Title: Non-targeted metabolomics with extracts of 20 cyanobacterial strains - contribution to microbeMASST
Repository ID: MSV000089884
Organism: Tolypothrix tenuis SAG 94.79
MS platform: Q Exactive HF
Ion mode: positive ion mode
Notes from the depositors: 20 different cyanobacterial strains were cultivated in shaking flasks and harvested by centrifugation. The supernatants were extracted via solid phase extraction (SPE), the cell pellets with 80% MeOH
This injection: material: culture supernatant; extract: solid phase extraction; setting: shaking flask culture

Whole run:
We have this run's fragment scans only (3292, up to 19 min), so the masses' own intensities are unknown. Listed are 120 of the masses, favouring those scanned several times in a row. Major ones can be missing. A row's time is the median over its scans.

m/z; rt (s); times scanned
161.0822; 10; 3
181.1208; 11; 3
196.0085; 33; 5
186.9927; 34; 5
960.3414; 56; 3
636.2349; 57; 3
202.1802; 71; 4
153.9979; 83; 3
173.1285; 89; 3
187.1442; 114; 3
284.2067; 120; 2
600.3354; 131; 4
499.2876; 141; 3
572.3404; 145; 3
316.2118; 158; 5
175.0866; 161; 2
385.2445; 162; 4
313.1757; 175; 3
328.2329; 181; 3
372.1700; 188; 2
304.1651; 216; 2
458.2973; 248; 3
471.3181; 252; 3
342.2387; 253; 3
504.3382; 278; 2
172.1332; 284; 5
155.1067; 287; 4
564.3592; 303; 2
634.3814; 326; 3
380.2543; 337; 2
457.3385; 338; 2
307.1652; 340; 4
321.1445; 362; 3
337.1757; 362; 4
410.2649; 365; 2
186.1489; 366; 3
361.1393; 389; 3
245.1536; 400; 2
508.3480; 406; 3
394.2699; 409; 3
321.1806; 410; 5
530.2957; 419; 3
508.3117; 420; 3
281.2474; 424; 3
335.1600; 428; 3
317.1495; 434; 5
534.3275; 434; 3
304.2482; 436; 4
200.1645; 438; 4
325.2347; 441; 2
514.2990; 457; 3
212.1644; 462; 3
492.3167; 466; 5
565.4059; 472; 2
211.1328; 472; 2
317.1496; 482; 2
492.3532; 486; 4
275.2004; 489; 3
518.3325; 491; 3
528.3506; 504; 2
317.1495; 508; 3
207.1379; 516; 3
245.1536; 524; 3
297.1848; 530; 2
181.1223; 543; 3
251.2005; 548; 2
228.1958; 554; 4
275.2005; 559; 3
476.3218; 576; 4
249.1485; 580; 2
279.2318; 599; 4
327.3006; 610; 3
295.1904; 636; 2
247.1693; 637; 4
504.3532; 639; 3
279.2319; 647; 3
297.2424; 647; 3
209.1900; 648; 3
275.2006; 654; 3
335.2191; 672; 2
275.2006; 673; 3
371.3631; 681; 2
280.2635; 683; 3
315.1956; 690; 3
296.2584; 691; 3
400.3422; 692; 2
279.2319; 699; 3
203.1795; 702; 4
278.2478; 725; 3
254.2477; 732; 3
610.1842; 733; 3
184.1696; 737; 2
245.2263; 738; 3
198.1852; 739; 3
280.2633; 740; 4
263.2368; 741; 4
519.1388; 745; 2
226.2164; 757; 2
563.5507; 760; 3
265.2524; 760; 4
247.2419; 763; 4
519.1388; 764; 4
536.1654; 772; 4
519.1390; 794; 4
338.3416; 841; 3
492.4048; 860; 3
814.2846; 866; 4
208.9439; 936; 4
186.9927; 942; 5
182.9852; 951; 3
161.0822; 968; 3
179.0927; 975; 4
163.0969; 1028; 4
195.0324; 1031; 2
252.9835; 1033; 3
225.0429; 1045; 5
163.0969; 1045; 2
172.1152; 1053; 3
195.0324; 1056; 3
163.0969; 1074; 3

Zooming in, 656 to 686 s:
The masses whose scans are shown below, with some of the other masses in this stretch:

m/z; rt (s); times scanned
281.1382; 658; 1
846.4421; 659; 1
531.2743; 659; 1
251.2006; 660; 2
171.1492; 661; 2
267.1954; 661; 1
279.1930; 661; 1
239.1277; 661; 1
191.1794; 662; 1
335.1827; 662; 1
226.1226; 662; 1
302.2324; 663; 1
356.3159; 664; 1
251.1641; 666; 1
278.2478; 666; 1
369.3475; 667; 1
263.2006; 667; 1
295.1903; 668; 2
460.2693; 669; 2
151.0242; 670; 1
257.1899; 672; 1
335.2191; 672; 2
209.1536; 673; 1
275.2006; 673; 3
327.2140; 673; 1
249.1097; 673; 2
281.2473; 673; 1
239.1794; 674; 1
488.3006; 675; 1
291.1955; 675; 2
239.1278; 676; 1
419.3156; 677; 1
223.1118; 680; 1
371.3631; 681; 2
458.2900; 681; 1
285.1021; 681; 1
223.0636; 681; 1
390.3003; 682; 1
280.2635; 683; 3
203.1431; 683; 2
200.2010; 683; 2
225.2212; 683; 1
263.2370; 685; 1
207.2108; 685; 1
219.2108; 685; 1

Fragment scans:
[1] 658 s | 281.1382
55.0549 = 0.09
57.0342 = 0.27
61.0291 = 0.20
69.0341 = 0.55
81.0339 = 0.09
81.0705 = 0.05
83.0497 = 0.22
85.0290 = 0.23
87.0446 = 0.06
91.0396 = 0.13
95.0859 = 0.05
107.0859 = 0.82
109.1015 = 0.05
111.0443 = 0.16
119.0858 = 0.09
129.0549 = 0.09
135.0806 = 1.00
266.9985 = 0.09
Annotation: Composition C15H21O5+; not identified further. Confidence 1.00.
Peaks: 135.0806 C9H11O+; 129.0549 C6H9O3+; 119.0858 C9H11+; 111.0443 C6H7O2+; 109.1015 C8H13+; 107.0859 C8H11+; 95.0859 C7H11+; 91.0396 C3H7O3+; 87.0446 C4H7O2+; 85.0290 C4H5O2+; 83.0497 C5H7O+; 81.0705 C6H9+; 81.0339 C5H5O+; 69.0341 C4H5O+; 61.0291 C2H5O2+; 57.0342 C3H5O+; 55.0549 C4H7+
Chance of each structure for C15H22O6 [M+H-H2O]+: Cc1ccc(C2OC(CO)C(O)C(C(O)CO)O2)cc1C (0.27); Cc1ccc(C2OCC(O)C(C(O)C(O)CO)O2)cc1C (0.09); Cc1ccc(C2OCC(O)C(C(O)C(O)CO)O2)c(C)c1 (0.07); something else (0.57)

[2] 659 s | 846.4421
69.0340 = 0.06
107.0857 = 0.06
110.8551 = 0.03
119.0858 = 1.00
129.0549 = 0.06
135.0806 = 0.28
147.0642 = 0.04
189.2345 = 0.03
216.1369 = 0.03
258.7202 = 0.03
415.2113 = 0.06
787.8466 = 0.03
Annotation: Low-mass fragments fit 135.0806 C9H11O+, 129.0549 C6H9O3+, 119.0858 C9H11+, 107.0857 C8H11+, 69.0340 C4H5O+. Formula: undetermined. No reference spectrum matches.

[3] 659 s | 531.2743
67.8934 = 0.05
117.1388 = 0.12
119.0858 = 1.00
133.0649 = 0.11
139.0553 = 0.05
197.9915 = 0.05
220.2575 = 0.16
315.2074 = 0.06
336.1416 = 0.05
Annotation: Low-mass fragments fit 119.0858 C9H11+, 117.1388 C6H17N2+. Formula: undetermined. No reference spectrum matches.

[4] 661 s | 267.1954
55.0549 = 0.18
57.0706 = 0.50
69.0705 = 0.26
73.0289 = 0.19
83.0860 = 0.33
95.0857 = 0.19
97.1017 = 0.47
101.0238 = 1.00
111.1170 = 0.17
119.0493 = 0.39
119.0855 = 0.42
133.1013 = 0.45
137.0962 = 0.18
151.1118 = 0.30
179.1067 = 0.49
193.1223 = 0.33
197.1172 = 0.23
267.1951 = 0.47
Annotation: Composition C16H27O3+; not identified further. Confidence 1.00.
Peaks: 267.1951 C16H27O3+ precursor; 197.1172 C11H17O3+ loss of C5H10; 193.1223 C12H17O2+ loss of C4H10O; 179.1067 C11H15O2+ loss of C5H12O; 151.1118 C10H15O+; 137.0962 C9H13O+; 133.1013 C10H13+; 119.0855 C9H11+; 119.0493 C8H7O+; 111.1170 C8H15+; 101.0238 C4H5O3+; 97.1017 C7H13+; 95.0857 C7H11+; 83.0860 C6H11+; 73.0289 C3H5O2+; 69.0705 C5H9+; 57.0706 C4H9+; 55.0549 C4H7+

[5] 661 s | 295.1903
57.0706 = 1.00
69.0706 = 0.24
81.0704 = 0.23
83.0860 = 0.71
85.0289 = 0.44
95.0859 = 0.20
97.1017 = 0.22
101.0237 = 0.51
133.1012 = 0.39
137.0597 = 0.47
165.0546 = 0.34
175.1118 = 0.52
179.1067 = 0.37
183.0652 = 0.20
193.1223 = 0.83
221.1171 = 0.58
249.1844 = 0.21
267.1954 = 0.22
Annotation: Composition C17H27O4+; not identified further. Confidence 0.99.
Peaks: 267.1954 C16H27O3+ loss of CO; 221.1171 C13H17O3+ loss of C4H10O; 193.1223 C12H17O2+; 183.0652 C9H11O4+; 179.1067 C11H15O2+; 175.1118 C12H15O+; 165.0546 C9H9O3+; 137.0597 C8H9O2+; 133.1012 C10H13+; 101.0237 C4H5O3+; 97.1017 C7H13+; 95.0859 C7H11+; 85.0289 C4H5O2+; 83.0860 C6H11+; 81.0704 C6H9+; 69.0706 C5H9+; 57.0706 C4H9+
Chance of each structure for C17H26O4 [M+H]+: CC(C)(C)C1=CC(O)(CCC(=O)O)C=C(C(C)(C)C)C1=O (0.14); something else (0.86)

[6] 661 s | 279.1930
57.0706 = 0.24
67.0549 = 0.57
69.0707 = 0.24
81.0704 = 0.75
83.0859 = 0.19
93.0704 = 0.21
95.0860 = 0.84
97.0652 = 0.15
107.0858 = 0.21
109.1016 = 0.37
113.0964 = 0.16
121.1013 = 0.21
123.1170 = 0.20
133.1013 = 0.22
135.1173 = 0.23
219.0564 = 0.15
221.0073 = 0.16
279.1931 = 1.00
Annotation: Ion formula probably C15H28NaO3+. Confidence 0.71.
Peaks: 279.1931 C15H28NaO3+ precursor; 135.1173 C10H15+; 133.1013 C10H13+; 123.1170 C9H15+; 121.1013 C9H13+; 113.0964 C7H13O+; 109.1016 C8H13+; 107.0858 C8H11+; 97.0652 C6H9O+; 95.0860 C7H11+; 93.0704 C7H9+; 83.0859 C6H11+; 81.0704 C6H9+; 69.0707 C5H9+; 67.0549 C5H7+; 57.0706 C4H9+

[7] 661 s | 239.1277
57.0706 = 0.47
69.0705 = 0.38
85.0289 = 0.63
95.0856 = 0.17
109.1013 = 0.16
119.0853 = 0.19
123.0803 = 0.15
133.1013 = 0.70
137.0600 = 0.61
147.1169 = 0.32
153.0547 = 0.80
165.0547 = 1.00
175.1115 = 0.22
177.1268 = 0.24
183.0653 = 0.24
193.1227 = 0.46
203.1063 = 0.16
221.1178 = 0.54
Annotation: Composition C13H19O4+; not identified further. Confidence 0.99.
Peaks: 221.1178 C13H17O3+ loss of H2O; 203.1063 C13H15O2+ loss of 2 H2O; 193.1227 C12H17O2+ loss of CH2O2; 183.0653 C9H11O4+ loss of C4H8; 175.1115 C12H15O+ loss of CH2O2 + H2O; 165.0547 C9H9O3+ loss of C4H10O; 153.0547 C8H9O3+ loss of C5H10O; 147.1169 C11H15+ loss of C2H4O4; 137.0600 C8H9O2+; 133.1013 C10H13+; 123.0803 C8H11O+; 119.0853 C9H11+; 109.1013 C8H13+; 95.0856 C7H11+; 85.0289 C4H5O2+; 69.0705 C5H9+; 57.0706 C4H9+

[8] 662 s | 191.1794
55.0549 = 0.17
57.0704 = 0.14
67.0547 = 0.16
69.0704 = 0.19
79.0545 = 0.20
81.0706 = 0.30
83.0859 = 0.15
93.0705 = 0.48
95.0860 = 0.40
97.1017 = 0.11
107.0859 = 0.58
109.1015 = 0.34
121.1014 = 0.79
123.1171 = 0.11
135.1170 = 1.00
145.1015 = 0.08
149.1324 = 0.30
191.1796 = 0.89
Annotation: Composition C14H23+; not identified further. Confidence 1.00.
Peaks: 191.1796 C14H23+ precursor; 149.1324 C11H17+ loss of C3H6; 135.1170 C10H15+ loss of C4H8; 123.1171 C9H15+ loss of C5H8; 121.1014 C9H13+ loss of C5H10; 109.1015 C8H13+ loss of C6H10; 107.0859 C8H11+ loss of C6H12; 97.1017 C7H13+ loss of C7H10; 95.0860 C7H11+ loss of C7H12; 93.0705 C7H9+ loss of C7H14; 83.0859 C6H11+; 81.0706 C6H9+; 79.0545 C6H7+; 69.0704 C5H9+; 67.0547 C5H7+; 57.0704 C4H9+; 55.0549 C4H7+

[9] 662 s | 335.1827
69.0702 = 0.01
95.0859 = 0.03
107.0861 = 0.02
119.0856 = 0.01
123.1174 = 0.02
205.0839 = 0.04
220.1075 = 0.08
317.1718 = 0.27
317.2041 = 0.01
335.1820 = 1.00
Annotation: Ion C17H28NaO5+, likely [M+Na]+ of C17H28O5; structure open.

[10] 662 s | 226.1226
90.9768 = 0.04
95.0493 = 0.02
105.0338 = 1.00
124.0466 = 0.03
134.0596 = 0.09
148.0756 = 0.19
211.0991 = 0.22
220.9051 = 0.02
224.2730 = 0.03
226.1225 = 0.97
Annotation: [M+H]+ of C15H15NO, probably [4-(dimethylamino)phenyl]-phenylmethanone, CN(C)c1ccc(C(=O)c2ccccc2)cc1. Confidence 0.71. Likely class: Benzene and substituted derivatives.
Peaks: 226.1225 C15H16NO+ precursor; 211.0991 C14H13NO+•; 148.0756 C9H10NO+ (*C(=O)c1ccc(N(C)C)cc1); 134.0596 C8H8NO+ loss of C7H8; 105.0338 C7H5O+ benzoyl
Chance of each structure for C15H15NO [M+H]+: [4-(dimethylamino)phenyl]-phenylmethanone, CN(C)c1ccc(C(=O)c2ccccc2)cc1 (0.71); something else (0.29)

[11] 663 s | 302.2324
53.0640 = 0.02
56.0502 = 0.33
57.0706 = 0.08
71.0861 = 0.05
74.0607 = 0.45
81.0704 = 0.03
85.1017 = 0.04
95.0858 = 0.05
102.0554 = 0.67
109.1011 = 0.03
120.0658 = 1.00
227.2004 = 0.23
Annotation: Ion C16H32NO4+, likely [M+H]+ of C16H31NO4; structure open. Confidence 0.99. Likely class: Carboxylic acids and derivatives.
Peaks: 227.2004 C14H27O2+ loss of C2H5NO2; 120.0658 C4H10NO3+; 102.0554 C4H8NO2+; 95.0858 C7H11+; 85.1017 C6H13+; 74.0607 C3H8NO+; 71.0861 C5H11+; 57.0706 C4H9+; 56.0502 C3H6N+
Chance of each structure for C16H31NO4 [M+H]+: 2-[dodecanoyl(2-hydroxyethyl)amino]acetic acid, CCCCCCCCCCCC(=O)N(CCO)CC(=O)O (0.39); Thr-C12:0, CCCCCCCCCCCC(=O)NC(C(=O)O)C(C)O (0.09); something else (0.52)

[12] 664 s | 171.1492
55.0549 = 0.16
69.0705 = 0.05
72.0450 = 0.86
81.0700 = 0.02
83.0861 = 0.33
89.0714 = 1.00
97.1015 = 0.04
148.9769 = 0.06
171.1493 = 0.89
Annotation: Ion C9H19N2O+, likely [M+H]+ of C9H18N2O; structure open. Confidence 0.90.
Peaks: 171.1493 C9H19N2O+ precursor; 97.1015 C7H13+ loss of C2H6N2O; 89.0714 C3H9N2O+ loss of C6H10; 83.0861 C6H11+ loss of C3H8N2O; 72.0450 C3H6NO+ loss of C6H13N; 69.0705 C5H9+; 55.0549 C4H7+
Chance of each structure for C9H18N2O [M+H]+: 3-Cyclohexyl-1,1-dimethylurea, CN(C)C(=O)NC1CCCCC1 (0.28); something else (0.72)

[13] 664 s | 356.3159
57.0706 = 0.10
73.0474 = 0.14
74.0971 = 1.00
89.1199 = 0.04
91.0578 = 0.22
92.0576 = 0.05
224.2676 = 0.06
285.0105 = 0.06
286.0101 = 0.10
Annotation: Composition C21H42NO3+; not identified further. Confidence 0.99.
Peaks: 74.0971 C4H12N+; 57.0706 C4H9+

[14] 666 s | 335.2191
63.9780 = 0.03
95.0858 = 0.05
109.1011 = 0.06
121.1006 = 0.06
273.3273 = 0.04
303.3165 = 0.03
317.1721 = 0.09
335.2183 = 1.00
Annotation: Ion formula probably C18H32NaO4+. This ion alone may not settle the call.

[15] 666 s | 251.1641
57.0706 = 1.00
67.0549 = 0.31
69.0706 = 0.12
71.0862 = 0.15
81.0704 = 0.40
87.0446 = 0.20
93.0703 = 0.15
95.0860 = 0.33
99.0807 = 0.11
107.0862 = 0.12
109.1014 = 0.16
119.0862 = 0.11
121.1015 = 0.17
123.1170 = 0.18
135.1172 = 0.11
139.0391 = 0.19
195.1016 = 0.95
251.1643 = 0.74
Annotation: Ion C15H23O3+, likely [M+H]+ of C15H22O3; structure open. Confidence 0.97.
Peaks: 251.1643 C15H23O3+ precursor; 195.1016 C11H15O3+ loss of C4H8; 139.0391 C7H7O3+; 135.1172 C10H15+; 123.1170 C9H15+; 121.1015 C9H13+; 119.0862 C9H11+; 109.1014 C8H13+; 107.0862 C8H11+; 99.0807 C6H11O+; 95.0860 C7H11+; 93.0703 C7H9+; 87.0446 C4H7O2+; 81.0704 C6H9+; 71.0862 C5H11+; 69.0706 C5H9+; 67.0549 C5H7+; 57.0706 C4H9+
Chance of each structure for C15H22O3 [M+H]+: 3,5-Di-Tert-Butyl-4-Hydroxybenzoic Acid, CC(C)(C)c1cc(C(=O)O)cc(C(C)(C)C)c1O (0.15); something else (0.85)

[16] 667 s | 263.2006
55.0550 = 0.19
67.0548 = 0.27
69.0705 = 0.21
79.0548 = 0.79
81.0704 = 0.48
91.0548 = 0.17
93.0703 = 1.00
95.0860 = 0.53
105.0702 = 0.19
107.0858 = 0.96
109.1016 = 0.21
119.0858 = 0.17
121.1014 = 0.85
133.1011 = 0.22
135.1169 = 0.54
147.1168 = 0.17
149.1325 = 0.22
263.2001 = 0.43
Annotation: Tentatively the lipid FA 17:3;O (C17H28O3, [M+H-H2O]+). Confidence 0.56.
Peaks: 263.2001 C17H27O2+ precursor; 149.1325 C11H17+; 147.1168 C11H15+; 135.1169 C10H15+; 133.1011 C10H13+; 121.1014 C9H13+; 119.0858 C9H11+; 109.1016 C8H13+; 107.0858 C8H11+; 105.0702 C8H9+; 95.0860 C7H11+; 93.0703 C7H9+; 91.0548 C7H7+; 81.0704 C6H9+; 79.0548 C6H7+; 69.0705 C5H9+; 67.0548 C5H7+; 55.0550 C4H7+

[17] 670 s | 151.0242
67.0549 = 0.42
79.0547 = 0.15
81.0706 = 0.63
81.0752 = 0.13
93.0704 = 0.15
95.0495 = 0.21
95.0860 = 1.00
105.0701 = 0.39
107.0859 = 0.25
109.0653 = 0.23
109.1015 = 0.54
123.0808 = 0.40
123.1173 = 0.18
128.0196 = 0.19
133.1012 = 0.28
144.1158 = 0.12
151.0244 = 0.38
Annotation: Formula: undetermined. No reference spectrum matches.

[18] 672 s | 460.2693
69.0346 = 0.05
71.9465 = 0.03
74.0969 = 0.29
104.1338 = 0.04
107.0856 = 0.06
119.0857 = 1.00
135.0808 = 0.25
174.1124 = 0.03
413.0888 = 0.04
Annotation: Ion formula probably C26H38NO6+. A better scan would help confirm this. Confidence 0.75.
Peaks: 135.0808 C9H11O+; 119.0857 C9H11+; 107.0856 C8H11+; 74.0969 C4H12N+; 69.0346 C4H5O+

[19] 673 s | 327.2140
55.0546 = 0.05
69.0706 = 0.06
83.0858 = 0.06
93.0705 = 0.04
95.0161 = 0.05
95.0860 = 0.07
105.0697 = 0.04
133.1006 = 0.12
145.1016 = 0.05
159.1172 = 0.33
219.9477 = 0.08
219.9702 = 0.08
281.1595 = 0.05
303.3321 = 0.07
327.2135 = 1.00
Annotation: Low-mass fragments fit 159.1172 C12H15+, 145.1016 C11H13+, 105.0697 C8H9+, 95.0860 C7H11+, 93.0705 C7H9+, 83.0858 C6H11+, 55.0546 C4H7+. Formula: undetermined. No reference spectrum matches.

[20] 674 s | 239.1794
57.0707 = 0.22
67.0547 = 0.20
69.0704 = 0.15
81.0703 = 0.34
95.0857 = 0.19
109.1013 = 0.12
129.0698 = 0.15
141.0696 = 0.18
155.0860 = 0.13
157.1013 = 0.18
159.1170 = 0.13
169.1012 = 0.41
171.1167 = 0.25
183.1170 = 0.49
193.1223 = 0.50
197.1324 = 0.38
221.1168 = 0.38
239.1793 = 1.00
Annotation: Composition C18H23+; not identified further. Confidence 0.98.
Peaks: 239.1793 C18H23+ precursor; 197.1324 C15H17+ loss of C3H6; 183.1170 C14H15+ loss of C4H8; 171.1167 C13H15+ loss of C5H8; 169.1012 C13H13+ loss of C5H10; 159.1170 C12H15+ loss of C6H8; 157.1013 C12H13+ loss of C6H10; 155.0860 C12H11+ loss of C6H12; 141.0696 C11H9+ loss of C7H14; 129.0698 C10H9+; 109.1013 C8H13+; 95.0857 C7H11+; 81.0703 C6H9+; 69.0704 C5H9+; 67.0547 C5H7+; 57.0707 C4H9+

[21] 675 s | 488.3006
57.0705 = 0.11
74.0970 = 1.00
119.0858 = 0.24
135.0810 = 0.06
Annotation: Tentative formulas, best first: C28H42NO6+ 0.77. Assuming C28H42NO6+: fragment formulas: 135.0810 C9H11O+, 119.0858 C9H11+, 57.0705 C4H9+. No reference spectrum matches.

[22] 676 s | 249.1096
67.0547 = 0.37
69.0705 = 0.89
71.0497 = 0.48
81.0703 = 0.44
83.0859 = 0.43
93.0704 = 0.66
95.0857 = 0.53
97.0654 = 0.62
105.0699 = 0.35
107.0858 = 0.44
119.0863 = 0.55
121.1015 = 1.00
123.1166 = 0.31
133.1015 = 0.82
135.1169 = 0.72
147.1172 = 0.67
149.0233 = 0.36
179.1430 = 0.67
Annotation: Ion C12H18NaO4+, likely [M+Na]+ of C12H18O4; structure open. A better scan would help confirm this. Confidence 0.84.
Peaks: 147.1172 C11H15+; 135.1169 C10H15+; 133.1015 C10H13+; 123.1166 C9H15+; 121.1015 C9H13+; 119.0863 C9H11+; 107.0858 C8H11+; 105.0699 C8H9+; 97.0654 C6H9O+; 95.0857 C7H11+; 93.0704 C7H9+; 83.0859 C6H11+; 81.0703 C6H9+; 71.0497 C4H7O+; 69.0705 C5H9+; 67.0547 C5H7+

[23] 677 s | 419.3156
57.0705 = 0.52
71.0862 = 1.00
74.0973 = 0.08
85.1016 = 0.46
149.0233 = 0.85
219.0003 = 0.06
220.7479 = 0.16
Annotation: Low-mass fragments fit 149.0233 C8H5O3+, 85.1016 C6H13+, 71.0862 C5H11+. Possible markers: 149.0233 (phthalate). Formula: undetermined. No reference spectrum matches.

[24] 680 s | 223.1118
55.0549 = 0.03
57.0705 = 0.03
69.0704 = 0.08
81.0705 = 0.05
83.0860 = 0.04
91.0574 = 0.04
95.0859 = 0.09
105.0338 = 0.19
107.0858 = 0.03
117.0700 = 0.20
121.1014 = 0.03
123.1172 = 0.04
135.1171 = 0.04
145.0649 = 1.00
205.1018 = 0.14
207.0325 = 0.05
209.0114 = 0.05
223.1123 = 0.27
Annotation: Composition C16H15O+; not identified further. Confidence 1.00.
Peaks: 223.1123 C16H15O+ precursor; 205.1018 C16H13+ loss of H2O; 145.0649 C10H9O+ loss of C6H6; 117.0700 C9H9+; 105.0338 C7H5O+; 81.0705 C6H9+; 69.0704 C5H9+

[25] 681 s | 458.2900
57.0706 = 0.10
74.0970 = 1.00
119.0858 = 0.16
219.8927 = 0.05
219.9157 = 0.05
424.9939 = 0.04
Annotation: Tentative formulas, best first: C27H40NO5+ 0.60. Assuming C27H40NO5+: assigned ions: 119.0858 C9H11+, 74.0970 C4H12N+, 57.0706 C4H9+. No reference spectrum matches.

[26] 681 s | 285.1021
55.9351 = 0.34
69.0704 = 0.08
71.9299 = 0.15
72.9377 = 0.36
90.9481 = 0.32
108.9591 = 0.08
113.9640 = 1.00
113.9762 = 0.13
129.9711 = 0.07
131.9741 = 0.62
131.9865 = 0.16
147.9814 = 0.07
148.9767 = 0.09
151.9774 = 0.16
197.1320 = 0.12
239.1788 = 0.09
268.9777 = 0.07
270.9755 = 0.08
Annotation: Likely inorganic or metal-containing ion. Confidence 0.80.

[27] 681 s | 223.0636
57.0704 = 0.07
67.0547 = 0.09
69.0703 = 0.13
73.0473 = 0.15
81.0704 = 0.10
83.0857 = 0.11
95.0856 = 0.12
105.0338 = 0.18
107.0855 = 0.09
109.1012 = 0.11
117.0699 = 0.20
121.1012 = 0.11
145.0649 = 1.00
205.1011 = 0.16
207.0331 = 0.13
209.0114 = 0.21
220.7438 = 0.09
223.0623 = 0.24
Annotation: Low-mass fragments fit 117.0699 C9H9+, 107.0855 C8H11+, 95.0856 C7H11+, 83.0857 C6H11+, 81.0704 C6H9+, 69.0703 C5H9+, 67.0547 C5H7+, 57.0704 C4H9+. Formula: undetermined. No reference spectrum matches.

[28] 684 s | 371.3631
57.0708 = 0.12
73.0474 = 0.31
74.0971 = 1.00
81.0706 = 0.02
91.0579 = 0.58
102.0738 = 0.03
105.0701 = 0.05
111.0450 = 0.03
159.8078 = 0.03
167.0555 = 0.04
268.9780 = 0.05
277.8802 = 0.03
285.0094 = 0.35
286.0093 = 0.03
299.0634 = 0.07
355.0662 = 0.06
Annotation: Ion formula probably C22H47N2O2+. Some main peaks are unassigned, so the spectrum may be mixed.

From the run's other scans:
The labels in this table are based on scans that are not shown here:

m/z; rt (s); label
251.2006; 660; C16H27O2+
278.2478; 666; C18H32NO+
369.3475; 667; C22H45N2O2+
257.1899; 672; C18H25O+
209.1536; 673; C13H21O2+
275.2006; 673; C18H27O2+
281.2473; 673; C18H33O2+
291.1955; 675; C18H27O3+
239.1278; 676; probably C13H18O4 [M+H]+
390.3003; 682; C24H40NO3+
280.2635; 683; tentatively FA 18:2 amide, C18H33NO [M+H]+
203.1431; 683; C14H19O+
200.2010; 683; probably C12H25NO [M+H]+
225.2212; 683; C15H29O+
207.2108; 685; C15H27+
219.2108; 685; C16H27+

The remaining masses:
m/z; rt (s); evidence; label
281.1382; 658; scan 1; C15H21O5+
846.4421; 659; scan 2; unlabelled
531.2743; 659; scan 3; unlabelled
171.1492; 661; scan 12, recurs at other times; probably C9H18N2O [M+H]+ (perhaps background, or a peak's tail)
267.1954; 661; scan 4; C16H27O3+
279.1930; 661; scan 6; tentatively C15H28NaO3+
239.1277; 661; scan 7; C13H19O4+
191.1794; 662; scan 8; C14H23+
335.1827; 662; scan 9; probably C17H28O5 [M+Na]+
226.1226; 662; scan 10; likely [4-(dimethylamino)phenyl]-phenylmethanone, C15H15NO [M+H]+, usually a lab contaminant
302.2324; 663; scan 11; probably C16H31NO4 [M+H]+
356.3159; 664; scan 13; C21H42NO3+
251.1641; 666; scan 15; probably C15H22O3 [M+H]+
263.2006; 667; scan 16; tentatively FA 17:3;O, C17H28O3 [M+H-H2O]+
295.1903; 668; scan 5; C17H27O4+
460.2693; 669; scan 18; tentatively C26H38NO6+
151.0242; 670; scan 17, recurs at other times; unlabelled (perhaps background, or a peak's tail)
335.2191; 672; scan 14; tentatively C18H32NaO4+
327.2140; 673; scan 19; unlabelled
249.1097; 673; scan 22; probably C12H18O4 [M+Na]+
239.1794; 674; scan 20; C18H23+
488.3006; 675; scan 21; unlabelled
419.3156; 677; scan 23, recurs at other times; unlabelled (perhaps background, or a peak's tail)
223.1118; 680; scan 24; C16H15O+
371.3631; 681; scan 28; tentatively C22H47N2O2+ (the spectrum may be mixed)
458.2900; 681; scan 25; unlabelled
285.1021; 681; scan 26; probably an inorganic or metal-containing ion
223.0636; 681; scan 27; unlabelled
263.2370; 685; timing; probably [M+H-NH3]+ of the molecule that gives 280.2635 (tentatively FA 18:2 amide)

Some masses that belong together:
- At 683 s, 2 masses probably come from one molecule, tentatively FA 18:2 amide (C18H33NO): 280.2635 [M+H]+ and 263.2370 [M+H-NH3]+.